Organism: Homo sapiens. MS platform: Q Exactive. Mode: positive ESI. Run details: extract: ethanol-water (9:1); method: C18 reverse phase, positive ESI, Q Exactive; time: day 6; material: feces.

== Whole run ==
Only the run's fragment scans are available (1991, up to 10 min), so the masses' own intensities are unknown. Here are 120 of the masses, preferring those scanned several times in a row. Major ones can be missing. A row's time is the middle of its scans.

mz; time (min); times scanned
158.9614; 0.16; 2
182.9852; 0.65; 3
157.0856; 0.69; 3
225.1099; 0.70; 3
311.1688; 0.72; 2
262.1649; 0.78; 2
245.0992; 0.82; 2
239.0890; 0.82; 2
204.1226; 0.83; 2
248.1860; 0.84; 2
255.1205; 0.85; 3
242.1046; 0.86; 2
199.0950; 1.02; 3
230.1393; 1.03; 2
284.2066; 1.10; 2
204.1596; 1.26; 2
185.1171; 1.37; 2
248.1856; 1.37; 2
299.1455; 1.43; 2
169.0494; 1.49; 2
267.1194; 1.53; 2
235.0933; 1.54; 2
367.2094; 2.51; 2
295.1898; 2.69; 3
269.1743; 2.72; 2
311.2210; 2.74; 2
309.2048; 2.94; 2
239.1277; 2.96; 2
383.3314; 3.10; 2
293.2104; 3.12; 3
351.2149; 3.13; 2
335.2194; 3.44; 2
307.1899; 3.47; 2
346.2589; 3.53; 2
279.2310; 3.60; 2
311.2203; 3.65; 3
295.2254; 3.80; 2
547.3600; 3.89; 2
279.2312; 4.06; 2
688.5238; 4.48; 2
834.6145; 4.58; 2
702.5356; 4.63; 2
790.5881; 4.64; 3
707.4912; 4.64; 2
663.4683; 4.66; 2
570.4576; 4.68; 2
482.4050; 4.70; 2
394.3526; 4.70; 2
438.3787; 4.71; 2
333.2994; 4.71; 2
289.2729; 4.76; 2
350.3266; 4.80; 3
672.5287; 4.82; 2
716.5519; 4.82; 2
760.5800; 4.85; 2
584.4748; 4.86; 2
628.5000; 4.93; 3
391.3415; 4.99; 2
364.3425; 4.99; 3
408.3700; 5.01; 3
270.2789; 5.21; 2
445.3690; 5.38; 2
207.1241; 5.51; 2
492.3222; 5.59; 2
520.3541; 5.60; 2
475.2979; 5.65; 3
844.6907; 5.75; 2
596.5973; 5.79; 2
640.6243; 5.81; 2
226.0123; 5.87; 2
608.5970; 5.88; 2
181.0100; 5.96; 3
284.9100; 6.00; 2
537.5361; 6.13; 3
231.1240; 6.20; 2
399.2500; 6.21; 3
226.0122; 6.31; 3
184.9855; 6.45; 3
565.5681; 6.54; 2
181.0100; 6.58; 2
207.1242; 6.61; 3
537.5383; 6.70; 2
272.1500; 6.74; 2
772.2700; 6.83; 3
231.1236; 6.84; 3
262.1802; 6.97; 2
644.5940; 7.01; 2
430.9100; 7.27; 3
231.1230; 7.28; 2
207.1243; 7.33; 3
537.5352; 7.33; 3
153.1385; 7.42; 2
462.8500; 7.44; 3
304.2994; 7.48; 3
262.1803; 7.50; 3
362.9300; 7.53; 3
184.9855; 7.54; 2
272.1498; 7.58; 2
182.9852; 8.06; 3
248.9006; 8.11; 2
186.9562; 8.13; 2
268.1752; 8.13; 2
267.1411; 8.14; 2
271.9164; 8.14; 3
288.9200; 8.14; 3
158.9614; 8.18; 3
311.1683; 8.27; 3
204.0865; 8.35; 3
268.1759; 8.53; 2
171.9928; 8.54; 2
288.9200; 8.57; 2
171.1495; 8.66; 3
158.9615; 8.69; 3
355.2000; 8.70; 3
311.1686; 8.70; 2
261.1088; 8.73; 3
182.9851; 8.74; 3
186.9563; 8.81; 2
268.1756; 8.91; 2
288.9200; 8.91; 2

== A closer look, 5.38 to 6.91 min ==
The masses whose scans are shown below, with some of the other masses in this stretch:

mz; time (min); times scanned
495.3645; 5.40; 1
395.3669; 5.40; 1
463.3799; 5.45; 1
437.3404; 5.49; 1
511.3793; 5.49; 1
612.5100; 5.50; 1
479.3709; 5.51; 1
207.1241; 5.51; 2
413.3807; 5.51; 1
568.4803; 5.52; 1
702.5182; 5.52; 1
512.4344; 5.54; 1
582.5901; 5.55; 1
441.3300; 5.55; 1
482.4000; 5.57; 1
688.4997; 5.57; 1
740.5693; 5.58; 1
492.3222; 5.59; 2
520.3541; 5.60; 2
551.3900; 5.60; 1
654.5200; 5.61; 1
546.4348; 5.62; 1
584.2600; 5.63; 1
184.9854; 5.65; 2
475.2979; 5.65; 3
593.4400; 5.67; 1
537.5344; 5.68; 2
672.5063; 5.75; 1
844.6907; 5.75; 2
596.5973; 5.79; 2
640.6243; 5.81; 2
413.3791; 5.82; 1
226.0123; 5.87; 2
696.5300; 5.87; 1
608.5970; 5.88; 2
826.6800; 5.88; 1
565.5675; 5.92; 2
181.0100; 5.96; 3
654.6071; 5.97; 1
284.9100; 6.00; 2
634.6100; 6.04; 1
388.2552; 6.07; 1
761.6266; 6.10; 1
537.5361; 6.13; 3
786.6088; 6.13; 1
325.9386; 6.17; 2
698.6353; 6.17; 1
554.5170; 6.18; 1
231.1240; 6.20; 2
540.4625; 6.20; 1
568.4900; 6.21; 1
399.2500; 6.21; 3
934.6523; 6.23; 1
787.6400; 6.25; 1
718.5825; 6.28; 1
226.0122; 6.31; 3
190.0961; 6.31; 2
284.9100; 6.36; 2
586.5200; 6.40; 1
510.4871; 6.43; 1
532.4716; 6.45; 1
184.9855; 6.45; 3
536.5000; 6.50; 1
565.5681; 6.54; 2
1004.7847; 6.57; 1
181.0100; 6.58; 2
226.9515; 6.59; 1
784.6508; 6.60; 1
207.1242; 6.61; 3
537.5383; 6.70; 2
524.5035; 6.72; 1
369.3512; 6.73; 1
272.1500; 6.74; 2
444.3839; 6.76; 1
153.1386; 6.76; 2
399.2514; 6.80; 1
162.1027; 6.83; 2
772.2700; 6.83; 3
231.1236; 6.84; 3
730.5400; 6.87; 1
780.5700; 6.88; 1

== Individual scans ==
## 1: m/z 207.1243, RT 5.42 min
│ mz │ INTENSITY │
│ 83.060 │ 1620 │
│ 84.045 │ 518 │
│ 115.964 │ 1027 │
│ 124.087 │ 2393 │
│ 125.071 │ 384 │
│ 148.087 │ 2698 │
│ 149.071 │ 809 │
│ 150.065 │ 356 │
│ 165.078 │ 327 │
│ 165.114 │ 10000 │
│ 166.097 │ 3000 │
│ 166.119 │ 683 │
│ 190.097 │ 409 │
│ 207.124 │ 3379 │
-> The ion is C10H15N4O+. Estimated probability 0.95.
Peaks: 83.060: C4H7N2+; 84.045: C4H6NO+; 124.087: C6H10N3+ loss of C4H5NO; 148.087: C8H10N3+ loss of C2H5NO; 149.071: C8H9N2O+ loss of C2H6N2; 165.114: C8H13N4+ loss of C2H2O; 166.097: C8H12N3O+ loss of C2H3N; 190.097: C10H12N3O+ loss of NH3; 207.124: C10H15N4O+ precursor

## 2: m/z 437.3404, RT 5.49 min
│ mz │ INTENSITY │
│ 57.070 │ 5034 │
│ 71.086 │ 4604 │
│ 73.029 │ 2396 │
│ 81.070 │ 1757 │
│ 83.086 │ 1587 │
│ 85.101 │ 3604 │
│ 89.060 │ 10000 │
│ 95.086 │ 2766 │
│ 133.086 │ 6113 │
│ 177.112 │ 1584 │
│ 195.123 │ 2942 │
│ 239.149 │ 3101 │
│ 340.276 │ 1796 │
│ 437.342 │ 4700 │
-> Tentative composition C30H45O2+. Another ion of the same compound would help confirm this. Estimated probability 0.77.
Peaks: 57.070: C4H9+; 71.086: C5H11+; 73.029: C3H5O2+; 81.070: C6H9+; 83.086: C6H11+; 85.101: C6H13+; 95.086: C7H11+; 340.276: C24H36O+•; 437.342: C30H45O2+ precursor

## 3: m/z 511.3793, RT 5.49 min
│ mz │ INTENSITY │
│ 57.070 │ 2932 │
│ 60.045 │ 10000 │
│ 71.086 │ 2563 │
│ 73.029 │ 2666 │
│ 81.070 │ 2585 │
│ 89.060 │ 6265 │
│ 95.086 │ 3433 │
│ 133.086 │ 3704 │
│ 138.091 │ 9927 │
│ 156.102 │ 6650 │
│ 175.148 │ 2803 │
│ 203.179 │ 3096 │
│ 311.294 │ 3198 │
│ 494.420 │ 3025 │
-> Tentative composition C33H51O4+. This scan alone may not settle the call. Estimated probability 0.86.
Peaks: 57.070: C4H9+; 71.086: C5H11+; 73.029: C3H5O2+; 81.070: C6H9+; 95.086: C7H11+; 175.148: C13H19+; 203.179: C15H23+; 311.294: C20H39O2+

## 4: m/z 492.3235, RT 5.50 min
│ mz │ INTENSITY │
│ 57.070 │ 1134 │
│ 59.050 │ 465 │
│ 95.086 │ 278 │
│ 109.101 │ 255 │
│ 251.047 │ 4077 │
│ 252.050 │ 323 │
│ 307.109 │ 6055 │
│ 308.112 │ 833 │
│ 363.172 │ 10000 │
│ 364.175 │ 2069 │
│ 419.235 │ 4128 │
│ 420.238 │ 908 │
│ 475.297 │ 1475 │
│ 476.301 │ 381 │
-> [M+NH4]+ of C28H43O4P; best candidate, uncertain: bis(2,4-ditert-butylphenyl) hydrogen phosphate, CC(C)(C)c1ccc(OP(=O)(O)Oc2ccc(C(C)(C)C)cc2C(C)(C)C)c(C(C)(C)C)c1. Estimated probability 0.64. Class: Organic phosphoric acids and derivatives.
Peaks: 57.070: C4H9+; 59.050: C3H7O+; 251.047: C12H12O4P+; 307.109: C16H20O4P+; 363.172: C20H28O4P+; 419.235: C24H36O4P+ loss of C4H11N; 475.297: C28H44O4P+ loss of NH3
Structure candidates for C28H43O4P [M+NH4]+, most likely first: bis(2,4-ditert-butylphenyl) hydrogen phosphate, CC(C)(C)c1ccc(OP(=O)(O)Oc2ccc(C(C)(C)C)cc2C(C)(C)C)c(C(C)(C)C)c1: 64%; bis(2,6-ditert-butylphenyl) hydrogen phosphate, CC(C)(C)c1cccc(C(C)(C)C)c1OP(=O)(O)Oc1c(C(C)(C)C)cccc1C(C)(C)C: 4%; bis(3,5-ditert-butylphenyl) hydrogen phosphate, CC(C)(C)c1cc(OP(=O)(O)Oc2cc(C(C)(C)C)cc(C(C)(C)C)c2)cc(C(C)(C)C)c1: 3%; other: 29%

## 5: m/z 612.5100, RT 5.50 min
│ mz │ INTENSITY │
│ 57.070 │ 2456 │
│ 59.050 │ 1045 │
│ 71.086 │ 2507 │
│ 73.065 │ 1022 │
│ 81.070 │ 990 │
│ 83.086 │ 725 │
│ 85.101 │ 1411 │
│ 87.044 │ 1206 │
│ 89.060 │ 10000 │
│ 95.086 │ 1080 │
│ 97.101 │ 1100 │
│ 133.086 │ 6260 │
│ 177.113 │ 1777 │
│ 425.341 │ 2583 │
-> Fragments with one fitting formula: 97.101 C7H13+, 95.086 C7H11+, 89.060 C4H9O2+, 87.044 C4H7O2+, 85.101 C6H13+, 83.086 C6H11+, 81.070 C6H9+, 73.065 C4H9O+, 71.086 C5H11+, 59.050 C3H7O+, 57.070 C4H9+. Possible markers: 89.060 (polyethylene glycol unit).

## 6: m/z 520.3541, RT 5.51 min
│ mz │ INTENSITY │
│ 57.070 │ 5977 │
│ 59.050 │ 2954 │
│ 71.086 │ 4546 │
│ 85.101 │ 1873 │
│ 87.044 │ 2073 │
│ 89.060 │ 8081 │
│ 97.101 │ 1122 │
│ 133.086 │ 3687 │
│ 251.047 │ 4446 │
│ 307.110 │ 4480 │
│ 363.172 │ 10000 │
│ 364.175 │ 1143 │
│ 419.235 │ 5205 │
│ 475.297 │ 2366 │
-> Ion C30H51NO4P+, likely [M+NH4]+ of C30H47O4P; structure open. Estimated probability 0.75.
Peaks: 57.070: C4H9+; 59.050: C3H7O+; 71.086: C5H11+; 85.101: C6H13+; 97.101: C7H13+; 251.047: C12H12O4P+; 307.110: C16H20O4P+; 363.172: C20H28O4P+; 419.235: C24H36O4P+; 475.297: C28H44O4P+ loss of C2H7N
Structure candidates for C30H47O4P [M+NH4]+, most likely first: bis(2,4-ditert-butylphenyl) ethyl phosphate, CCOP(=O)(Oc1ccc(C(C)(C)C)cc1C(C)(C)C)Oc1ccc(C(C)(C)C)cc1C(C)(C)C: 45%; other: 55%

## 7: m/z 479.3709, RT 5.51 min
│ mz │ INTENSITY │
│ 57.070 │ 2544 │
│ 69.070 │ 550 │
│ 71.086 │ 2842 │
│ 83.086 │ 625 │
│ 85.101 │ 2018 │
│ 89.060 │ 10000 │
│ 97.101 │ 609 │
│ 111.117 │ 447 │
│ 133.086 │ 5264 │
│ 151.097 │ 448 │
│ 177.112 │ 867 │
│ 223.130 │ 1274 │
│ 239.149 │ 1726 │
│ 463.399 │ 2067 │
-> Tentative composition C27H52NaO5+. Estimated probability 0.78.
Peaks: 57.070: C4H9+; 69.070: C5H9+; 71.086: C5H11+; 83.086: C6H11+; 85.101: C6H13+; 97.101: C7H13+; 111.117: C8H15+; 151.097: C6H15O4+; 223.130: C11H20NaO3+

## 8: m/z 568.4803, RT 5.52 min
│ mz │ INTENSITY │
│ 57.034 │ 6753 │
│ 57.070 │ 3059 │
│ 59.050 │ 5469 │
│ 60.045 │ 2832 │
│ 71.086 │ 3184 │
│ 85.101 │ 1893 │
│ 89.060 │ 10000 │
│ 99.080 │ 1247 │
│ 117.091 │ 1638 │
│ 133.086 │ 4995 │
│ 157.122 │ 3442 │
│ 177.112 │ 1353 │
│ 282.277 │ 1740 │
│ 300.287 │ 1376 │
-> Tentative composition C30H66NO8+. Estimated probability 0.81.
Peaks: 57.034: C3H5O+; 57.070: C4H9+; 59.050: C3H7O+; 71.086: C5H11+; 85.101: C6H13+; 99.080: C6H11O+; 117.091: C6H13O2+; 157.122: C9H17O2+

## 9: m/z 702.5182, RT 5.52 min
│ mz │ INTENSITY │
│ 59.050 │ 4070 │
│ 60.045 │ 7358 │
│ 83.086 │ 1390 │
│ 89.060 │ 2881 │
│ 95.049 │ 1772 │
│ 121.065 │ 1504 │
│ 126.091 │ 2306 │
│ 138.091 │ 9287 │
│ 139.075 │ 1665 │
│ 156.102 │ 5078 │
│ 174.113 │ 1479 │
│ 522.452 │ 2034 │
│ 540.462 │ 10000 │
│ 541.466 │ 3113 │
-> Tentative composition C38H72NO10+. This scan alone may not settle the call. Estimated probability 0.64.
Peaks: 59.050: C3H7O+; 83.086: C6H11+; 95.049: C6H7O+; 121.065: C8H9O+; 139.075: C8H11O2+; 156.102: C8H14NO2+; 174.113: C8H16NO3+; 522.452: C32H60NO4+; 540.462: C32H62NO5+

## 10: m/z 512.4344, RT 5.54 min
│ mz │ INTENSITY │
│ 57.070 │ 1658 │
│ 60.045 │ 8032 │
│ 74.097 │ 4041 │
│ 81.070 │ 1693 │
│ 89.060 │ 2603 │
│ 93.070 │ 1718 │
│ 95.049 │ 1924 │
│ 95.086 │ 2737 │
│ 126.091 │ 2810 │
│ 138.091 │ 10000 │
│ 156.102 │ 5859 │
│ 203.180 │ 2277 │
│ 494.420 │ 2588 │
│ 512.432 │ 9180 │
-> Tentative composition C30H58NO5+. This scan alone may not settle the call. Estimated probability 0.69.
Peaks: 57.070: C4H9+; 81.070: C6H9+; 93.070: C7H9+; 95.049: C6H7O+; 95.086: C7H11+; 156.102: C8H14NO2+; 203.180: C15H23+; 494.420: C30H56NO4+ loss of H2O; 512.432: C30H58NO5+ precursor

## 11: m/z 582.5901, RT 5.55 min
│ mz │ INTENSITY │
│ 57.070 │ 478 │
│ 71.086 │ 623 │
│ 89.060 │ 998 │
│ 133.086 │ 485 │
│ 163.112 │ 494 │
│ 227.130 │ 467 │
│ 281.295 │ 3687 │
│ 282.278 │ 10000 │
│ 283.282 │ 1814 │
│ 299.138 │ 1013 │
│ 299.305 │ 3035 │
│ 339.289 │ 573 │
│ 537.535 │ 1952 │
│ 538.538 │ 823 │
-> Tentative composition C36H76N3O2+. Estimated probability 0.58.
Peaks: 57.070: C4H9+; 71.086: C5H11+; 163.112: C11H15O+; 281.295: C18H37N2+; 282.278: C18H36NO+; 299.305: C18H39N2O+; 537.535: C34H69N2O2+ loss of C2H7N
Structure candidates for C36H72N2O2 [M+NH4]+, most likely first: N-[2-(hexadecanoylamino)ethyl]octadecanamide, CCCCCCCCCCCCCCCCCC(=O)NCCNC(=O)CCCCCCCCCCCCCCC: 16%; other: 84%

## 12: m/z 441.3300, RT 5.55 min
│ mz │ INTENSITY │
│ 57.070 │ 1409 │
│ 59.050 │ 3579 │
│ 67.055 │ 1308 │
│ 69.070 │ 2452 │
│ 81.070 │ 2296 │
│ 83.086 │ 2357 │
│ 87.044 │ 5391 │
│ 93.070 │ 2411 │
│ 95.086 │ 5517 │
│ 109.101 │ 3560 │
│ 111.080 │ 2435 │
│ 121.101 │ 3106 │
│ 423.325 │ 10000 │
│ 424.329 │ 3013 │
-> Fragments with one fitting formula: 121.101 C9H13+, 109.101 C8H13+, 95.086 C7H11+, 93.070 C7H9+, 87.044 C4H7O2+, 83.086 C6H11+, 81.070 C6H9+, 69.070 C5H9+, 67.055 C5H7+, 59.050 C3H7O+, 57.070 C4H9+.

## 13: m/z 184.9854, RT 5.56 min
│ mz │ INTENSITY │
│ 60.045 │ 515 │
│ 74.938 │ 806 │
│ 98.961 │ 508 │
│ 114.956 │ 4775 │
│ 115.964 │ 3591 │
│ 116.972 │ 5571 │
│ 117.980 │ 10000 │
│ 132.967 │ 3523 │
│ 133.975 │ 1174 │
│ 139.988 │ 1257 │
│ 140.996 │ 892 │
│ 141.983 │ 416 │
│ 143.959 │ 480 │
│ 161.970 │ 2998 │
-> Reads as inorganic or metal-containing ion. Estimated probability 0.80.

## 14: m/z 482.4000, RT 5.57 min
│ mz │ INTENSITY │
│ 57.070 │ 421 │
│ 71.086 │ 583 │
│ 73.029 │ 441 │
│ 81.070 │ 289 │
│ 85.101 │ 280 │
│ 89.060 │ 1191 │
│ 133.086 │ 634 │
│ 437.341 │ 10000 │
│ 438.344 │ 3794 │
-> Losses from the precursor: C2H7N to 437.341. Fragments with one fitting formula: 89.060 C4H9O2+, 71.086 C5H11+.

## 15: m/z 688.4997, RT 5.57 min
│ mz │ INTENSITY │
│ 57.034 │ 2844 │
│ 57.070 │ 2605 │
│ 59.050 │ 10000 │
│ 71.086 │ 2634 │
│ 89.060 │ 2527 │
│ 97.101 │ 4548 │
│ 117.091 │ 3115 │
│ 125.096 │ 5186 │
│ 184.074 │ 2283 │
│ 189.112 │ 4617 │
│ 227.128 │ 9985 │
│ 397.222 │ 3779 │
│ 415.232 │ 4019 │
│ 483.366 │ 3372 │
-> Tentative composition C37H70NO10+.
Peaks: 57.034: C3H5O+; 57.070: C4H9+; 59.050: C3H7O+; 71.086: C5H11+; 97.101: C7H13+; 117.091: C6H13O2+; 125.096: C8H13O+; 189.112: C9H17O4+; 227.128: C12H19O4+; 415.232: C21H35O8+; 483.366: C28H51O6+

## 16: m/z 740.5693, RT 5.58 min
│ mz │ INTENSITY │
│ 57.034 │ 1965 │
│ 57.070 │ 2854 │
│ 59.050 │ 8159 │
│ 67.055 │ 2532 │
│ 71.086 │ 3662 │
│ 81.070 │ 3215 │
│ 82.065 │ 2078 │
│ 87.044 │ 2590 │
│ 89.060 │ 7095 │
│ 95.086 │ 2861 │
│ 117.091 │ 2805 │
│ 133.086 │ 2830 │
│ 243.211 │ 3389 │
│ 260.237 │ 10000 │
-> Tentative composition C42H78NO9+. The call may need more than this one scan. Estimated probability 0.54.
Peaks: 57.034: C3H5O+; 57.070: C4H9+; 59.050: C3H7O+; 67.055: C5H7+; 71.086: C5H11+; 81.070: C6H9+; 82.065: C5H8N+; 87.044: C4H7O2+; 95.086: C7H11+; 117.091: C6H13O2+; 243.211: C18H27+; 260.237: C18H30N+

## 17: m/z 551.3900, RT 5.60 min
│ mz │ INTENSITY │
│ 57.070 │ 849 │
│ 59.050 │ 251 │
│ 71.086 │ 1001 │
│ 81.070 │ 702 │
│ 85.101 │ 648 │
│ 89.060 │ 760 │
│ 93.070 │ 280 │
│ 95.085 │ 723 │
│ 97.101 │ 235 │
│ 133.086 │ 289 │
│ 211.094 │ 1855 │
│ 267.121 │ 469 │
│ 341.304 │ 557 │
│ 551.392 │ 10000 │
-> Tentative composition C30H56NaO7+.
Peaks: 57.070: C4H9+; 59.050: C3H7O+; 71.086: C5H11+; 81.070: C6H9+; 85.101: C6H13+; 93.070: C7H9+; 95.085: C7H11+; 97.101: C7H13+; 211.094: C9H16NaO4+; 267.121: C12H20NaO5+; 341.304: C21H41O3+; 551.392: C30H56NaO7+ precursor

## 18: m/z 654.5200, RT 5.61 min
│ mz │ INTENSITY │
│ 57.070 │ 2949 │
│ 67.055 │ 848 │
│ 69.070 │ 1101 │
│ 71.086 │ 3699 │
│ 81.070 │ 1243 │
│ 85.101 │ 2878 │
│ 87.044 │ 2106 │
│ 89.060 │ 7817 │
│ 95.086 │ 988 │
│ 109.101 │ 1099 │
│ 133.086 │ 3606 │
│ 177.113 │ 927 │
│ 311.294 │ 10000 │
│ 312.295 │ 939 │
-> [M+NH4]+ of C34H68O10; a weak lead is CCCCCCCCCCCCCCCCCC(=O)OCCOCCOCCOCCOCCOCCOCCOCCO or something close to it. Estimated probability 0.51. Class: Fatty Acyls.
Peaks: 57.070: C4H9+; 67.055: C5H7+; 69.070: C5H9+; 71.086: C5H11+; 81.070: C6H9+; 85.101: C6H13+; 87.044: C4H7O2+; 95.086: C7H11+; 109.101: C8H13+; 311.294: C20H39O2+
Structure candidates for C34H68O10 [M+NH4]+, most likely first: CCCCCCCCCCCCCCCCCC(=O)OCCOCCOCCOCCOCCOCCOCCOCCO: 32%; other: 68%

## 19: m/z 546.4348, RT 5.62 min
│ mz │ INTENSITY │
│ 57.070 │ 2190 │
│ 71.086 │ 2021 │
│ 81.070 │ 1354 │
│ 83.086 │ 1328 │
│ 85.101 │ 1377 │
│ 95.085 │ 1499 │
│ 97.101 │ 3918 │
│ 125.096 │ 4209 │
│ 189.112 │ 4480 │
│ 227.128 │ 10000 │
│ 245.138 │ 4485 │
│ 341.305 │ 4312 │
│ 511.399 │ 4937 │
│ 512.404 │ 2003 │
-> Ion C30H60NO7+, likely [M+NH4]+ of C30H56O7; structure open. Estimated probability 0.99. Class: Glycerolipids.
Peaks: 57.070: C4H9+; 71.086: C5H11+; 81.070: C6H9+; 83.086: C6H11+; 85.101: C6H13+; 95.085: C7H11+; 97.101: C7H13+; 125.096: C8H13O+; 189.112: C9H17O4+; 227.128: C12H19O4+; 245.138: C12H21O5+; 341.305: C21H41O3+; 511.399: C30H55O6+ loss of H2O + NH3

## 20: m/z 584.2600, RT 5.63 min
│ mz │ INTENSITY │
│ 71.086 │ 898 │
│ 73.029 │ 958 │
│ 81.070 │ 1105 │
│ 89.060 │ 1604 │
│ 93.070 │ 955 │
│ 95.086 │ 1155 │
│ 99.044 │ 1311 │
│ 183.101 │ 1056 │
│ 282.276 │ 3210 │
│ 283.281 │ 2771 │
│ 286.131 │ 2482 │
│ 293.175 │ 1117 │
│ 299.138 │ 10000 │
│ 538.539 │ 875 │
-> Fragments with one fitting formula: 95.086 C7H11+, 93.070 C7H9+, 89.060 C4H9O2+, 81.070 C6H9+, 73.029 C3H5O2+, 71.086 C5H11+. Possible markers: 89.060 (polyethylene glycol unit).

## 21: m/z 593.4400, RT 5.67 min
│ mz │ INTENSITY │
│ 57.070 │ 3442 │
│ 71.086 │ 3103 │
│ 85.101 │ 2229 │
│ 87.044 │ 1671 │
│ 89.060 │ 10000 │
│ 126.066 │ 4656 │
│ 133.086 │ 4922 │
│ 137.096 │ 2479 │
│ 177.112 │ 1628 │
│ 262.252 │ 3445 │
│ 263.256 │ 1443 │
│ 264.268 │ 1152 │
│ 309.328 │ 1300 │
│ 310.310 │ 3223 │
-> Fragments with one fitting formula: 89.060 C4H9O2+, 87.044 C4H7O2+, 85.101 C6H13+, 71.086 C5H11+, 57.070 C4H9+. Possible markers: 89.060 (polyethylene glycol unit).

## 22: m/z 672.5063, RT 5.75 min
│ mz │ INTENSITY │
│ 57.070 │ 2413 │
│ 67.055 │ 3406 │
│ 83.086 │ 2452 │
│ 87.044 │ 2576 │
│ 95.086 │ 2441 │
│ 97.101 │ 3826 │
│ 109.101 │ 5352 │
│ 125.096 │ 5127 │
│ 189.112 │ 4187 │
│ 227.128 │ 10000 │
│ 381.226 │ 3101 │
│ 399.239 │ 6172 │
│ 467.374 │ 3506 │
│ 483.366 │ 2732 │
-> The ion is C37H70NO9+. Estimated probability 0.97. Class: Glycerolipids.
Peaks: 57.070: C4H9+; 67.055: C5H7+; 83.086: C6H11+; 87.044: C4H7O2+; 95.086: C7H11+; 97.101: C7H13+; 109.101: C8H13+; 125.096: C8H13O+; 189.112: C9H17O4+; 227.128: C12H19O4+; 399.239: C21H35O7+; 467.374: C28H51O5+; 483.366: C28H51O6+

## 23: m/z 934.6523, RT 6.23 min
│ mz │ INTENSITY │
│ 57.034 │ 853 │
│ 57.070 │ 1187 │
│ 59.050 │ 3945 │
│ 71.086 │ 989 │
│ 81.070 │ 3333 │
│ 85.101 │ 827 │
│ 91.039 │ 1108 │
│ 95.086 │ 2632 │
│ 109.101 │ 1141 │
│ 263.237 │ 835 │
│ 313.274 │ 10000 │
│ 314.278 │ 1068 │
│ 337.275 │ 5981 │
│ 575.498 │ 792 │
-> Fragments with one fitting formula: 109.101 C8H13+, 95.086 C7H11+, 91.039 C3H7O3+, 85.101 C6H13+, 81.070 C6H9+, 71.086 C5H11+, 59.050 C3H7O+, 57.070 C4H9+, 57.034 C3H5O+.

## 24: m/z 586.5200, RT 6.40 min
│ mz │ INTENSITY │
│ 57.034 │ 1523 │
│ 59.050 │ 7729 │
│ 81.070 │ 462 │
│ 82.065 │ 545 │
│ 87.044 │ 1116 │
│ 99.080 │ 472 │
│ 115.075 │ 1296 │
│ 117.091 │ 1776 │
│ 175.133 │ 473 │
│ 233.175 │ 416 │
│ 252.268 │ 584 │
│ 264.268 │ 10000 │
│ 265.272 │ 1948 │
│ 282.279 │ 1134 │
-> Ion C38H68NO3+, likely [M+H]+ of C38H67NO3; structure open. Estimated probability 0.91. Class: Sphingolipids.
Peaks: 57.034: C3H5O+; 59.050: C3H7O+; 81.070: C6H9+; 82.065: C5H8N+; 87.044: C4H7O2+; 99.080: C6H11O+; 115.075: C6H11O2+; 117.091: C6H13O2+; 175.133: C9H19O3+; 252.268: C17H34N+; 264.268: C18H34N+; 282.279: C18H36NO+

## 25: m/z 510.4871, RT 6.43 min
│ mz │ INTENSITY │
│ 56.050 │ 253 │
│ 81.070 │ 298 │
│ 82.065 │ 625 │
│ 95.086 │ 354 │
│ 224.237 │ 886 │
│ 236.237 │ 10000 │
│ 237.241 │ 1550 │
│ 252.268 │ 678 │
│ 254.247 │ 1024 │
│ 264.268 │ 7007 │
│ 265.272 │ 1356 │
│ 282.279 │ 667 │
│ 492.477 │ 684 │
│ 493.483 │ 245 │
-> [M+H]+ of Cer 32:1;O2, C32H63NO3 (rule-based lipid annotation). Only the total of carbons and double bonds is known.
Peaks: 82.065: C5H8N+; 224.237: C15H30N+; 236.237: C16H30N+; 252.268: C17H34N+; 254.247: C16H32NO+; 264.268: C18H34N+; 282.279: C18H36NO+; 492.477: C32H62NO2+ loss of H2O

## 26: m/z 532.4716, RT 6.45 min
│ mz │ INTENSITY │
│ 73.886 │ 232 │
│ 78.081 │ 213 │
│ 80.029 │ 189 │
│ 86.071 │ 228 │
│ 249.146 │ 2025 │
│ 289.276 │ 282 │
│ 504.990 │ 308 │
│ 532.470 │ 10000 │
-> Elutes with scan 25, and together they fit one molecule, C32H63NO3, as [M+H]+ there and [M+Na]+ here. Tentatively the lipid Cer 32:1;O2 (C32H63NO3, [M+Na]+). Another ion of the same compound would help confirm this. Estimated probability 0.57.
Peaks: 249.146: C13H22NaO3+; 289.276: C20H35N+•; 532.470: C32H63NNaO3+ precursor

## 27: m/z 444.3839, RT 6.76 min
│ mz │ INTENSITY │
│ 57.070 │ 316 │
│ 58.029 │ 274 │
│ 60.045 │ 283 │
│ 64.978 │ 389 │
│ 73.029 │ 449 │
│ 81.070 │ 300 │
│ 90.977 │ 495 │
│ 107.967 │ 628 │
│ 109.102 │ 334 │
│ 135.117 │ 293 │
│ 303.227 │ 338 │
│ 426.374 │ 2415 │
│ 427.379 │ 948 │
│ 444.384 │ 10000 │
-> The ion is C29H50NO2+. Estimated probability 0.94.
Peaks: 57.070: C4H9+; 58.029: C2H4NO+; 60.045: C2H6NO+; 73.029: C3H5O2+; 81.070: C6H9+; 109.102: C8H13+; 135.117: C10H15+; 426.374: C29H48NO+ loss of H2O; 444.384: C29H50NO2+ precursor

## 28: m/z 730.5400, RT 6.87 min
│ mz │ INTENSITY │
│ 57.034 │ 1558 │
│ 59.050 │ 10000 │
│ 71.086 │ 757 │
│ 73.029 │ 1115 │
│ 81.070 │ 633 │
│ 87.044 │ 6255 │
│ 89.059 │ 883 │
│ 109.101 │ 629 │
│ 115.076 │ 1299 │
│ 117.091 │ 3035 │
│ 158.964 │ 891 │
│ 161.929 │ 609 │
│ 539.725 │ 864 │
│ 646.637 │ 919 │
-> Tentative formulas, best first: C40H77NO8P+, score 0.49; C47H72NO5+, score 0.10. Fragments with one fitting formula: 109.101 C8H13+, 89.059 C4H9O2+, 87.044 C4H7O2+, 81.070 C6H9+, 73.029 C3H5O2+, 71.086 C5H11+, 59.050 C3H7O+, 57.034 C3H5O+.

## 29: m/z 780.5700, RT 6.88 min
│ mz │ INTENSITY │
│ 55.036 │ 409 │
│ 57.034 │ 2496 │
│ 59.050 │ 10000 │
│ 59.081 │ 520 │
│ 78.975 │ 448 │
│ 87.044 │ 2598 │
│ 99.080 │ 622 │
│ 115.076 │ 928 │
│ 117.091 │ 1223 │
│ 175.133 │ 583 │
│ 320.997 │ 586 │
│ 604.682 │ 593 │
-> Fragments with one fitting formula: 115.076 C6H11O2+, 87.044 C4H7O2+, 59.050 C3H7O+, 57.034 C3H5O+.

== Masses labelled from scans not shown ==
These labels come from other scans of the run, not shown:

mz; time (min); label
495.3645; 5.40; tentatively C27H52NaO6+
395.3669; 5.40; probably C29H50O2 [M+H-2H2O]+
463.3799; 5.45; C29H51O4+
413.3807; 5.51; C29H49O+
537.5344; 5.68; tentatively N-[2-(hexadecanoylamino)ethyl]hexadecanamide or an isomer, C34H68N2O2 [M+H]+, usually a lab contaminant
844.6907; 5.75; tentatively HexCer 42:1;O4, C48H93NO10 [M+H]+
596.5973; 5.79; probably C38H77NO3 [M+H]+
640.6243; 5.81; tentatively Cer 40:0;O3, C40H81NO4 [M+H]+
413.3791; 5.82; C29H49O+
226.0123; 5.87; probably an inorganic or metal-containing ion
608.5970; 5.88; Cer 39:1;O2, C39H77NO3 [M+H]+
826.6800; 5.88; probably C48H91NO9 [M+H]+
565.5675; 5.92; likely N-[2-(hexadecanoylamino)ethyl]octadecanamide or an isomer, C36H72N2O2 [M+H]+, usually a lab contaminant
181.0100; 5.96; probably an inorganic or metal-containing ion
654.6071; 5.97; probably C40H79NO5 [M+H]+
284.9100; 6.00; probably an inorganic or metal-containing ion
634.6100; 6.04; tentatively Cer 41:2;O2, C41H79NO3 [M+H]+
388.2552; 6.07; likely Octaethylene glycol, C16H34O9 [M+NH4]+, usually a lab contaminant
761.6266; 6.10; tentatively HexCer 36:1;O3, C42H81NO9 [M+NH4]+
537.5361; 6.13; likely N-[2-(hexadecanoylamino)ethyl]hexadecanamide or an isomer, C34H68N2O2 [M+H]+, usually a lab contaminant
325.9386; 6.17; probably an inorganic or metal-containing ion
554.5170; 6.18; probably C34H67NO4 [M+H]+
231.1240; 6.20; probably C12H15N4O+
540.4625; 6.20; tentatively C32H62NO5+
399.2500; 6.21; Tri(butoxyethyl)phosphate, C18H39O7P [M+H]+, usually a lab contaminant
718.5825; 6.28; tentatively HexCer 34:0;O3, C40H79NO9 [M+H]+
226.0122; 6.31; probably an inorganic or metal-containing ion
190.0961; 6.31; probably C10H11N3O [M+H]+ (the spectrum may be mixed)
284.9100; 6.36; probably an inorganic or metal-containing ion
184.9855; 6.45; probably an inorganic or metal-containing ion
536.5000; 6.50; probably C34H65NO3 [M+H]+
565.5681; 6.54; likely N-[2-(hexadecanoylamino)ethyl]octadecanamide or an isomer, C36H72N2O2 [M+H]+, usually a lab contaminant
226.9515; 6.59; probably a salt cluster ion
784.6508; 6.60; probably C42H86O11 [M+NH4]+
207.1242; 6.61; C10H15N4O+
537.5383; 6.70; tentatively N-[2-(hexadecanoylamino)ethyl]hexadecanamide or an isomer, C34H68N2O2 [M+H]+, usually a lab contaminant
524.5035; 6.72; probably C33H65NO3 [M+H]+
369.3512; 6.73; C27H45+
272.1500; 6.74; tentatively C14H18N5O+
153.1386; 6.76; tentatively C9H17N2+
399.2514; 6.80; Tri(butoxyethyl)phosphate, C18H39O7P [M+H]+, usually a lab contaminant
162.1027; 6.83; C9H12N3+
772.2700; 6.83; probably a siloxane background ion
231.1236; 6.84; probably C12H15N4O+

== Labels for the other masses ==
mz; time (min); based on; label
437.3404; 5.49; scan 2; tentatively C30H45O2+
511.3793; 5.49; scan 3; tentatively C33H51O4+
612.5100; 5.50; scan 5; unknown
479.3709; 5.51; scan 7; tentatively C27H52NaO5+
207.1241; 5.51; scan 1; C10H15N4O+
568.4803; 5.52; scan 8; tentatively C30H66NO8+
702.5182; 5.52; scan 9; tentatively C38H72NO10+
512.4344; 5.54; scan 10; tentatively C30H58NO5+
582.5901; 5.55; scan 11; tentatively C36H76N3O2+
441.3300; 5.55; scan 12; unknown
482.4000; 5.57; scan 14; unknown
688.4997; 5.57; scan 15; tentatively C37H70NO10+
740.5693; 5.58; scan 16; tentatively C42H78NO9+
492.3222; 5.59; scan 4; tentatively bis(2,4-ditert-butylphenyl) hydrogen phosphate, C28H43O4P [M+NH4]+, usually a lab contaminant
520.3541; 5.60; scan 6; probably C30H47O4P [M+NH4]+
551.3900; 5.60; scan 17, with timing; probably [M+Na]+ of the molecule that gives 546.4348 (C30H56O7)
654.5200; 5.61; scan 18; tentatively CCCCCCCCCCCCCCCCCC(=O)OCCOCCOCCOCCOCCOCCOCCOCCO or an isomer, C34H68O10 [M+NH4]+, usually a lab contaminant
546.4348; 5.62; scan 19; probably C30H56O7 [M+NH4]+
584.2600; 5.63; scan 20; unknown
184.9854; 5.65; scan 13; probably an inorganic or metal-containing ion
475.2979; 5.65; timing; probably [M+H]+ of the molecule that gives 492.3222 (C28H43O4P), usually a lab contaminant
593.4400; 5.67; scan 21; unknown
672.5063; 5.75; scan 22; C37H70NO9+
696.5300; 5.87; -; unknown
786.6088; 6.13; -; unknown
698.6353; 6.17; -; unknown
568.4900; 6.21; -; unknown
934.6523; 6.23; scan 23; unknown
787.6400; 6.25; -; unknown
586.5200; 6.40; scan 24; probably C38H67NO3 [M+H]+
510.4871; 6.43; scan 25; Cer 32:1;O2, C32H63NO3 [M+H]+
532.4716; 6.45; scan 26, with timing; probably [M+Na]+ of the molecule that gives 510.4871 (Cer 32:1;O2)
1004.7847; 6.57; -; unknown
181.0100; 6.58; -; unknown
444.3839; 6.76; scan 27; C29H50NO2+
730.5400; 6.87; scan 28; unknown
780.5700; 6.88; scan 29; unknown

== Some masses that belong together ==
- At 5.59 min, 2 masses probably come from one molecule, tentatively bis(2,4-ditert-butylphenyl) hydrogen phosphate (C28H43O4P), usually a lab contaminant: 492.3222 [M+NH4]+ and 475.2979 [M+H]+.
- At 5.62 min, 2 masses probably come from one molecule, C30H56O7: 546.4348 [M+NH4]+ and 551.3900 [M+Na]+.
- At 6.43 min, 2 masses probably come from one molecule, Cer 32:1;O2 (C32H63NO3): 510.4871 [M+H]+ and 532.4716 [M+Na]+.